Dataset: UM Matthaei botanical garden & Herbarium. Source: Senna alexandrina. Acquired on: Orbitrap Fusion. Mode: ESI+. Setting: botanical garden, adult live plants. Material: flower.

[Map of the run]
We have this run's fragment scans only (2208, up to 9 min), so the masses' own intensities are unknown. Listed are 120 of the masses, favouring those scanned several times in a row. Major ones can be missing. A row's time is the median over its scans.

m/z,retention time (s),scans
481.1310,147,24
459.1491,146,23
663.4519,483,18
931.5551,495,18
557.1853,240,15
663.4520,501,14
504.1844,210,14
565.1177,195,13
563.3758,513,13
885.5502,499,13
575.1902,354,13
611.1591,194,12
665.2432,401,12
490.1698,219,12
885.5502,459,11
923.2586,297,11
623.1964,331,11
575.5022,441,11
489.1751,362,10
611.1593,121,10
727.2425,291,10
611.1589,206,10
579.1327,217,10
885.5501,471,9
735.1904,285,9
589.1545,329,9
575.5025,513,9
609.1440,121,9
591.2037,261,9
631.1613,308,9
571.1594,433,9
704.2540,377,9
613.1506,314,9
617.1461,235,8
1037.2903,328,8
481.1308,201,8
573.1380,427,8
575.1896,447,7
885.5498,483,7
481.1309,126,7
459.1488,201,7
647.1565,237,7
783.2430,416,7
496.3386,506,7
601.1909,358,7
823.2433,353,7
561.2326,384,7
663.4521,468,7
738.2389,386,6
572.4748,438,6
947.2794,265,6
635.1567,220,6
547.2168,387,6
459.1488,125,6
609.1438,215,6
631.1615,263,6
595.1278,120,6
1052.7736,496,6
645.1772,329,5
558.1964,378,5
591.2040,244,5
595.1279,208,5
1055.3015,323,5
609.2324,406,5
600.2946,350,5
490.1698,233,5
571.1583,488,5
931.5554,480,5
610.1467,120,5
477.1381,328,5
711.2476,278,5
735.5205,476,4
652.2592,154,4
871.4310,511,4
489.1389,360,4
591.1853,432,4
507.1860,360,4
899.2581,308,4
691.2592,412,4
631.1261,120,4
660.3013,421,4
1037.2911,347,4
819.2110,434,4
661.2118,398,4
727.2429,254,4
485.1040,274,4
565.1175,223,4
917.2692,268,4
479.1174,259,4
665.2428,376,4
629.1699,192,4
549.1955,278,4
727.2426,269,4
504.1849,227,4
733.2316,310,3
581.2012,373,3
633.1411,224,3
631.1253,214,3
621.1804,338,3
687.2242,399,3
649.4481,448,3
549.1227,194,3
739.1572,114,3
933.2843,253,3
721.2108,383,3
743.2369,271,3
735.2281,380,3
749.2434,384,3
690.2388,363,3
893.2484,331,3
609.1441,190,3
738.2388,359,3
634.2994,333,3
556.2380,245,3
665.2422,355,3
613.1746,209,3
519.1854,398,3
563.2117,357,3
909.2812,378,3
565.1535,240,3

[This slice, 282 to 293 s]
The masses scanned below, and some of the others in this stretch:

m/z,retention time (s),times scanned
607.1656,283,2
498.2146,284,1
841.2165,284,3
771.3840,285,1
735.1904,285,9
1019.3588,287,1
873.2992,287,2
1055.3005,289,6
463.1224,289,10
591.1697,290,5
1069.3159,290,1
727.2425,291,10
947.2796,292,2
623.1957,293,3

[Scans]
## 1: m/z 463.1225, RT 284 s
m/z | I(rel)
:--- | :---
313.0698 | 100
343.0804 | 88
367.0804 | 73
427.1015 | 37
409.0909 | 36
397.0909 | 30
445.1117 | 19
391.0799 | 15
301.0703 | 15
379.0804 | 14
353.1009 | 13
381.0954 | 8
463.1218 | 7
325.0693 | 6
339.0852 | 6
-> The ion is C22H23O11+. (p = 1.00). Class: Flavonoids.
Peak formulas, by exact mass: 301.0703: C16H13O6+ loss of C6H10O5; 313.0698: C17H13O6+ loss of C5H10O5; 325.0693: C18H13O6+ loss of C4H10O5; 339.0852: C19H15O6+ loss of C3H8O5; 343.0804: C18H15O7+ loss of C4H8O4; 353.1009: C20H17O6+ loss of C2H6O5; 367.0804: C20H15O7+; 379.0804: C21H15O7+; 381.0954: C21H17O7+; 391.0799: C22H15O7+; 397.0909: C21H17O8+; 409.0909: C22H17O8+ loss of 3 H2O; 427.1015: C22H19O9+ loss of 2 H2O; 445.1117: C22H21O10+ loss of H2O; 463.1218: C22H23O11+ precursor

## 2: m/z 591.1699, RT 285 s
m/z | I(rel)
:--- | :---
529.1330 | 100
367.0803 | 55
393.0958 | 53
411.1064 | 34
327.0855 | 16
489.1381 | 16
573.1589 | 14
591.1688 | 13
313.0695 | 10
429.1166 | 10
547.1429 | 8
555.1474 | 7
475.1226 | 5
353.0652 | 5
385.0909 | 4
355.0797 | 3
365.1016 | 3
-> Ion C28H31O14+, likely [M+H]+ of C28H30O14; structure open. (p = 0.80). Class: Flavonoids.
Peak formulas, by exact mass: 313.0695: C17H13O6+; 327.0855: C18H15O6+; 353.0652: C19H13O7+; 367.0803: C20H15O7+; 385.0909: C20H17O8+; 393.0958: C22H17O7+ loss of C6H14O7; 411.1064: C22H19O8+ loss of C6H12O6; 429.1166: C22H21O9+ loss of C6H10O5; 475.1226: C23H23O11+ loss of C5H8O3; 489.1381: C24H25O11+ loss of C4H6O3; 529.1330: C26H25O12+ loss of C2H6O2; 547.1429: C26H27O13+ loss of C2H4O; 555.1474: C28H27O12+ loss of 2 H2O; 573.1589: C28H29O13+ loss of H2O; 591.1688: C28H31O14+ precursor

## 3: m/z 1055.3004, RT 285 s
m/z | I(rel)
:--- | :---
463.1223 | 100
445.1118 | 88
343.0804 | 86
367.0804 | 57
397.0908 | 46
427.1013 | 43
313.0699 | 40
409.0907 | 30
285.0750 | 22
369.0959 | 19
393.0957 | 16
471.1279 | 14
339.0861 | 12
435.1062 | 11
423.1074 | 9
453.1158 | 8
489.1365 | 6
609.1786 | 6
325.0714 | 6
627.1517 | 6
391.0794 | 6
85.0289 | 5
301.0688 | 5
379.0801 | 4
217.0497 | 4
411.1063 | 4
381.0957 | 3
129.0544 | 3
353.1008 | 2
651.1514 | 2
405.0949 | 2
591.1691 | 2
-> Ion formula probably C45H60KO26+. Another ion of the same compound would help confirm this. (p = 0.62).
Peak formulas, by exact mass: 85.0289: C4H5O2+; 301.0688: C11H18KO7+; 325.0714: C18H13O6+; 391.0794: C17H20KO8+; 453.1158: C19H26KO10+; 489.1365: C19H30KO12+; 609.1786: C23H38KO16+; 627.1517: C22H36KO18+

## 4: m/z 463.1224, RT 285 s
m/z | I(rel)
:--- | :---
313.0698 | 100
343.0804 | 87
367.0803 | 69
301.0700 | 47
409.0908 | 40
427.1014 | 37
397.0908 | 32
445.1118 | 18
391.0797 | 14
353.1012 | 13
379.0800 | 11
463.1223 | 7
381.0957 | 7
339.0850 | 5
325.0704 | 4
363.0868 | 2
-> The ion is C22H23O11+. (p = 1.00). Class: Flavonoids.
Peak formulas, by exact mass: 301.0700: C16H13O6+ loss of C6H10O5; 313.0698: C17H13O6+ loss of C5H10O5; 325.0704: C18H13O6+ loss of C4H10O5; 339.0850: C19H15O6+ loss of C3H8O5; 343.0804: C18H15O7+ loss of C4H8O4; 353.1012: C20H17O6+ loss of C2H6O5; 367.0803: C20H15O7+; 379.0800: C21H15O7+; 381.0957: C21H17O7+; 391.0797: C22H15O7+; 397.0908: C21H17O8+; 409.0908: C22H17O8+ loss of 3 H2O; 427.1014: C22H19O9+ loss of 2 H2O; 445.1118: C22H21O10+ loss of H2O; 463.1223: C22H23O11+ precursor

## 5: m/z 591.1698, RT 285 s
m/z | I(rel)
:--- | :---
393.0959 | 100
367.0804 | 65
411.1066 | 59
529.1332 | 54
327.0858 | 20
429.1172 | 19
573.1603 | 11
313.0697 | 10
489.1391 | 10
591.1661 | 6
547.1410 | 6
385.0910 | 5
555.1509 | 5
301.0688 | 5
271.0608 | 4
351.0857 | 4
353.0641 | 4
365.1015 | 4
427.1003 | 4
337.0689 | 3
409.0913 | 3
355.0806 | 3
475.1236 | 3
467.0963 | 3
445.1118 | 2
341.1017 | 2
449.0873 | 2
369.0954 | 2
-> Ion C28H31O14+, likely [M+H]+ of C28H30O14; structure open. (p = 0.80). Class: Flavonoids.
Peak formulas, by exact mass: 271.0608: C15H11O5+; 313.0697: C17H13O6+; 327.0858: C18H15O6+; 351.0857: C20H15O6+; 367.0804: C20H15O7+; 385.0910: C20H17O8+; 393.0959: C22H17O7+ loss of C6H14O7; 411.1066: C22H19O8+ loss of C6H12O6; 429.1172: C22H21O9+ loss of C6H10O5; 489.1391: C24H25O11+ loss of C4H6O3; 529.1332: C26H25O12+ loss of C2H6O2; 555.1509: C28H27O12+ loss of 2 H2O; 573.1603: C28H29O13+ loss of H2O; 591.1661: C28H31O14+ precursor

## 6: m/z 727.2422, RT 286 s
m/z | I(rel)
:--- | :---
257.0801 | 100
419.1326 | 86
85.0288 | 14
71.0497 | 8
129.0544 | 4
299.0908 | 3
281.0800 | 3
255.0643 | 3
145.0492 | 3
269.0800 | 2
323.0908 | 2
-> Ion C33H43O18+, likely [M+H]+ of C33H42O18; structure open. (p = 0.99).
Peak formulas, by exact mass: 71.0497: C4H7O+; 85.0288: C4H5O2+; 257.0801: C15H13O4+; 419.1326: C21H23O9+

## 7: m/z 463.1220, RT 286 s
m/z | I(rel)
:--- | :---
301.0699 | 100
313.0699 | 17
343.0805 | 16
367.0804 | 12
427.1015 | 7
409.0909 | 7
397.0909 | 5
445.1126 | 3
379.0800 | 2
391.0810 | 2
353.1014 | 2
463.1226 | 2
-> The ion is C22H23O11+. (p = 1.00).
Peak formulas, by exact mass: 301.0699: C16H13O6+ loss of C6H10O5; 313.0699: C17H13O6+ loss of C5H10O5; 343.0805: C18H15O7+ loss of C4H8O4; 367.0804: C20H15O7+; 397.0909: C21H17O8+; 409.0909: C22H17O8+ loss of 3 H2O; 427.1015: C22H19O9+ loss of 2 H2O; 463.1226: C22H23O11+ precursor

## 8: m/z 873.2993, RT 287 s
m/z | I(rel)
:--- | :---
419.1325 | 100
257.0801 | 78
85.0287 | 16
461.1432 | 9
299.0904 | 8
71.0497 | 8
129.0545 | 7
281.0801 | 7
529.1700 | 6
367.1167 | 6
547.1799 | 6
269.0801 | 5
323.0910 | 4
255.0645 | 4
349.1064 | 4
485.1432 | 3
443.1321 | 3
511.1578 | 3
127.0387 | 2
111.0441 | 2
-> Ion C39H53O22+, likely [M+H]+ of C39H52O22; structure open. (p = 0.99). Class: Flavonoids.
Peak formulas, by exact mass: 71.0497: C4H7O+; 85.0287: C4H5O2+; 129.0545: C6H9O3+; 257.0801: C15H13O4+; 269.0801: C16H13O4+; 281.0801: C17H13O4+; 299.0904: C17H15O5+; 323.0910: C19H15O5+; 367.1167: C21H19O6+; 419.1325: C21H23O9+; 461.1432: C23H25O10+; 529.1700: C27H29O11+; 547.1799: C27H31O12+

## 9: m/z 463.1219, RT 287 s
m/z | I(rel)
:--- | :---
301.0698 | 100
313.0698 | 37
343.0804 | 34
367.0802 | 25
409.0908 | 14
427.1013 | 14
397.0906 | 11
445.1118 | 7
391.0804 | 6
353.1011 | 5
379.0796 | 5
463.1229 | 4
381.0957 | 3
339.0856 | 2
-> The ion is C22H23O11+. (p = 1.00).
Peak formulas, by exact mass: 301.0698: C16H13O6+ loss of C6H10O5; 313.0698: C17H13O6+ loss of C5H10O5; 343.0804: C18H15O7+ loss of C4H8O4; 353.1011: C20H17O6+ loss of C2H6O5; 367.0802: C20H15O7+; 379.0796: C21H15O7+; 391.0804: C22H15O7+; 397.0906: C21H17O8+; 409.0908: C22H17O8+ loss of 3 H2O; 427.1013: C22H19O9+ loss of 2 H2O; 445.1118: C22H21O10+ loss of H2O; 463.1229: C22H23O11+ precursor

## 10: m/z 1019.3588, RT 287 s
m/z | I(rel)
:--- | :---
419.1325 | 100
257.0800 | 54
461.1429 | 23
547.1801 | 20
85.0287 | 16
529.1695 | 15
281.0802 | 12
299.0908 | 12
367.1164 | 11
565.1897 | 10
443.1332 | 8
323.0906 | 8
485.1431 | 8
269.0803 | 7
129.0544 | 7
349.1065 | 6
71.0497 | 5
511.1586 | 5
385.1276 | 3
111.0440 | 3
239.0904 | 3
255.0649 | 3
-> By mass alone: 85.0287 C4H5O2+, 71.0497 C4H7O+. No formula scored well. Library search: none.

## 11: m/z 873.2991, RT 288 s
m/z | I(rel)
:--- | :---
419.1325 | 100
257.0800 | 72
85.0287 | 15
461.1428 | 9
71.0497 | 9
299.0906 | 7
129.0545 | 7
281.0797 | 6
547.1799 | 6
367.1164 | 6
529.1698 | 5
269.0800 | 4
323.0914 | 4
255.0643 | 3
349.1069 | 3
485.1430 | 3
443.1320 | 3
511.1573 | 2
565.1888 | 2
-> Ion C39H53O22+, likely [M+H]+ of C39H52O22; structure open. (p = 0.99). Class: Flavonoids.
Peak formulas, by exact mass: 71.0497: C4H7O+; 85.0287: C4H5O2+; 129.0545: C6H9O3+; 257.0800: C15H13O4+; 269.0800: C16H13O4+; 281.0797: C17H13O4+; 299.0906: C17H15O5+; 323.0914: C19H15O5+; 367.1164: C21H19O6+; 419.1325: C21H23O9+; 461.1428: C23H25O10+; 529.1698: C27H29O11+; 547.1799: C27H31O12+

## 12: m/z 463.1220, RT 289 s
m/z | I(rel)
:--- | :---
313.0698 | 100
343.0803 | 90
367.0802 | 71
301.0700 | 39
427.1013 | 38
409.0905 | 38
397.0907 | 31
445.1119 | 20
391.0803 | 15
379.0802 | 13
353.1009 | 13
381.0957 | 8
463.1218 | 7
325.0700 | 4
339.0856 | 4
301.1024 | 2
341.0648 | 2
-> The ion is C22H23O11+. (p = 1.00). Class: Flavonoids.
Peak formulas, by exact mass: 301.0700: C16H13O6+ loss of C6H10O5; 313.0698: C17H13O6+ loss of C5H10O5; 325.0700: C18H13O6+ loss of C4H10O5; 343.0803: C18H15O7+ loss of C4H8O4; 353.1009: C20H17O6+ loss of C2H6O5; 367.0802: C20H15O7+; 379.0802: C21H15O7+; 381.0957: C21H17O7+; 391.0803: C22H15O7+; 397.0907: C21H17O8+; 409.0905: C22H17O8+ loss of 3 H2O; 427.1013: C22H19O9+ loss of 2 H2O; 445.1119: C22H21O10+ loss of H2O; 463.1218: C22H23O11+ precursor

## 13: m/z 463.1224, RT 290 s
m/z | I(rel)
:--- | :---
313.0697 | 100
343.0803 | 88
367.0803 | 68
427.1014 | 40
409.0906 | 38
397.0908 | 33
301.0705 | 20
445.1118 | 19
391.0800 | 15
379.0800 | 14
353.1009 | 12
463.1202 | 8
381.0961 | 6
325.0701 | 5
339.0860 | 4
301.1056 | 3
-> The ion is C22H23O11+. (p = 1.00). Class: Flavonoids.
Peak formulas, by exact mass: 301.0705: C16H13O6+ loss of C6H10O5; 313.0697: C17H13O6+ loss of C5H10O5; 325.0701: C18H13O6+ loss of C4H10O5; 339.0860: C19H15O6+ loss of C3H8O5; 343.0803: C18H15O7+ loss of C4H8O4; 353.1009: C20H17O6+ loss of C2H6O5; 367.0803: C20H15O7+; 379.0800: C21H15O7+; 381.0961: C21H17O7+; 391.0800: C22H15O7+; 397.0908: C21H17O8+; 409.0906: C22H17O8+ loss of 3 H2O; 427.1014: C22H19O9+ loss of 2 H2O; 445.1118: C22H21O10+ loss of H2O; 463.1202: C22H23O11+ precursor

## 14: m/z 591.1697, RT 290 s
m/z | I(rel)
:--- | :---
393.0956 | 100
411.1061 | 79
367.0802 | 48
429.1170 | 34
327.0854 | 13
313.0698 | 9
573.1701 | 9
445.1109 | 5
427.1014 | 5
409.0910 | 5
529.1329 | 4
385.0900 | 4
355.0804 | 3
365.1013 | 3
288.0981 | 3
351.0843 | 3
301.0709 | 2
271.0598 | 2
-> The ion is C28H31O14+. (p = 1.00). Class: Flavonoids.
Peak formulas, by exact mass: 313.0698: C17H13O6+; 327.0854: C18H15O6+; 367.0802: C20H15O7+; 393.0956: C22H17O7+ loss of C6H14O7; 409.0910: C22H17O8+ loss of C6H14O6; 411.1061: C22H19O8+ loss of C6H12O6; 427.1014: C22H19O9+ loss of C6H12O5; 429.1170: C22H21O9+ loss of C6H10O5

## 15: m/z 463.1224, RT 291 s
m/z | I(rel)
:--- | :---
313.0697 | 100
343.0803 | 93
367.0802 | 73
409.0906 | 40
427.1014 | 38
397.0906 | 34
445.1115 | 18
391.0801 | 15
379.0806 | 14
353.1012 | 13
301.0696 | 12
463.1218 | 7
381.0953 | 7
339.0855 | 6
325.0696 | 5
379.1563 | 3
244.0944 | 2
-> The ion is C22H23O11+. (p = 1.00). Class: Flavonoids.
Peak formulas, by exact mass: 301.0696: C16H13O6+ loss of C6H10O5; 313.0697: C17H13O6+ loss of C5H10O5; 325.0696: C18H13O6+ loss of C4H10O5; 339.0855: C19H15O6+ loss of C3H8O5; 343.0803: C18H15O7+ loss of C4H8O4; 353.1012: C20H17O6+ loss of C2H6O5; 367.0802: C20H15O7+; 379.0806: C21H15O7+; 381.0953: C21H17O7+; 391.0801: C22H15O7+; 397.0906: C21H17O8+; 409.0906: C22H17O8+ loss of 3 H2O; 427.1014: C22H19O9+ loss of 2 H2O; 445.1115: C22H21O10+ loss of H2O; 463.1218: C22H23O11+ precursor

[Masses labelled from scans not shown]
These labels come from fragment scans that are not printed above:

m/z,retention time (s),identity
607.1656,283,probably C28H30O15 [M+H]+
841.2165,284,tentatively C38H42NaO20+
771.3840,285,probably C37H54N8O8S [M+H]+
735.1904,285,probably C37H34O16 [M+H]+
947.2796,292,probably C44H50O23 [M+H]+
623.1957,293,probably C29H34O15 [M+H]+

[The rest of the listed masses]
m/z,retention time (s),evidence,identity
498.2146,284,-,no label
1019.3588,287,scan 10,no label
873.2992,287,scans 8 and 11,probably C39H52O22 [M+H]+
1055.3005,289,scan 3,tentatively C45H60KO26+
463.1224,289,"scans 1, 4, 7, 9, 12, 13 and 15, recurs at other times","C22H23O11+ (perhaps background, or a peak's tail)"
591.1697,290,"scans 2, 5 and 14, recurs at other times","probably C28H30O14 [M+H]+ (perhaps background, or a peak's tail)"
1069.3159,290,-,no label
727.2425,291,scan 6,probably C33H42O18 [M+H]+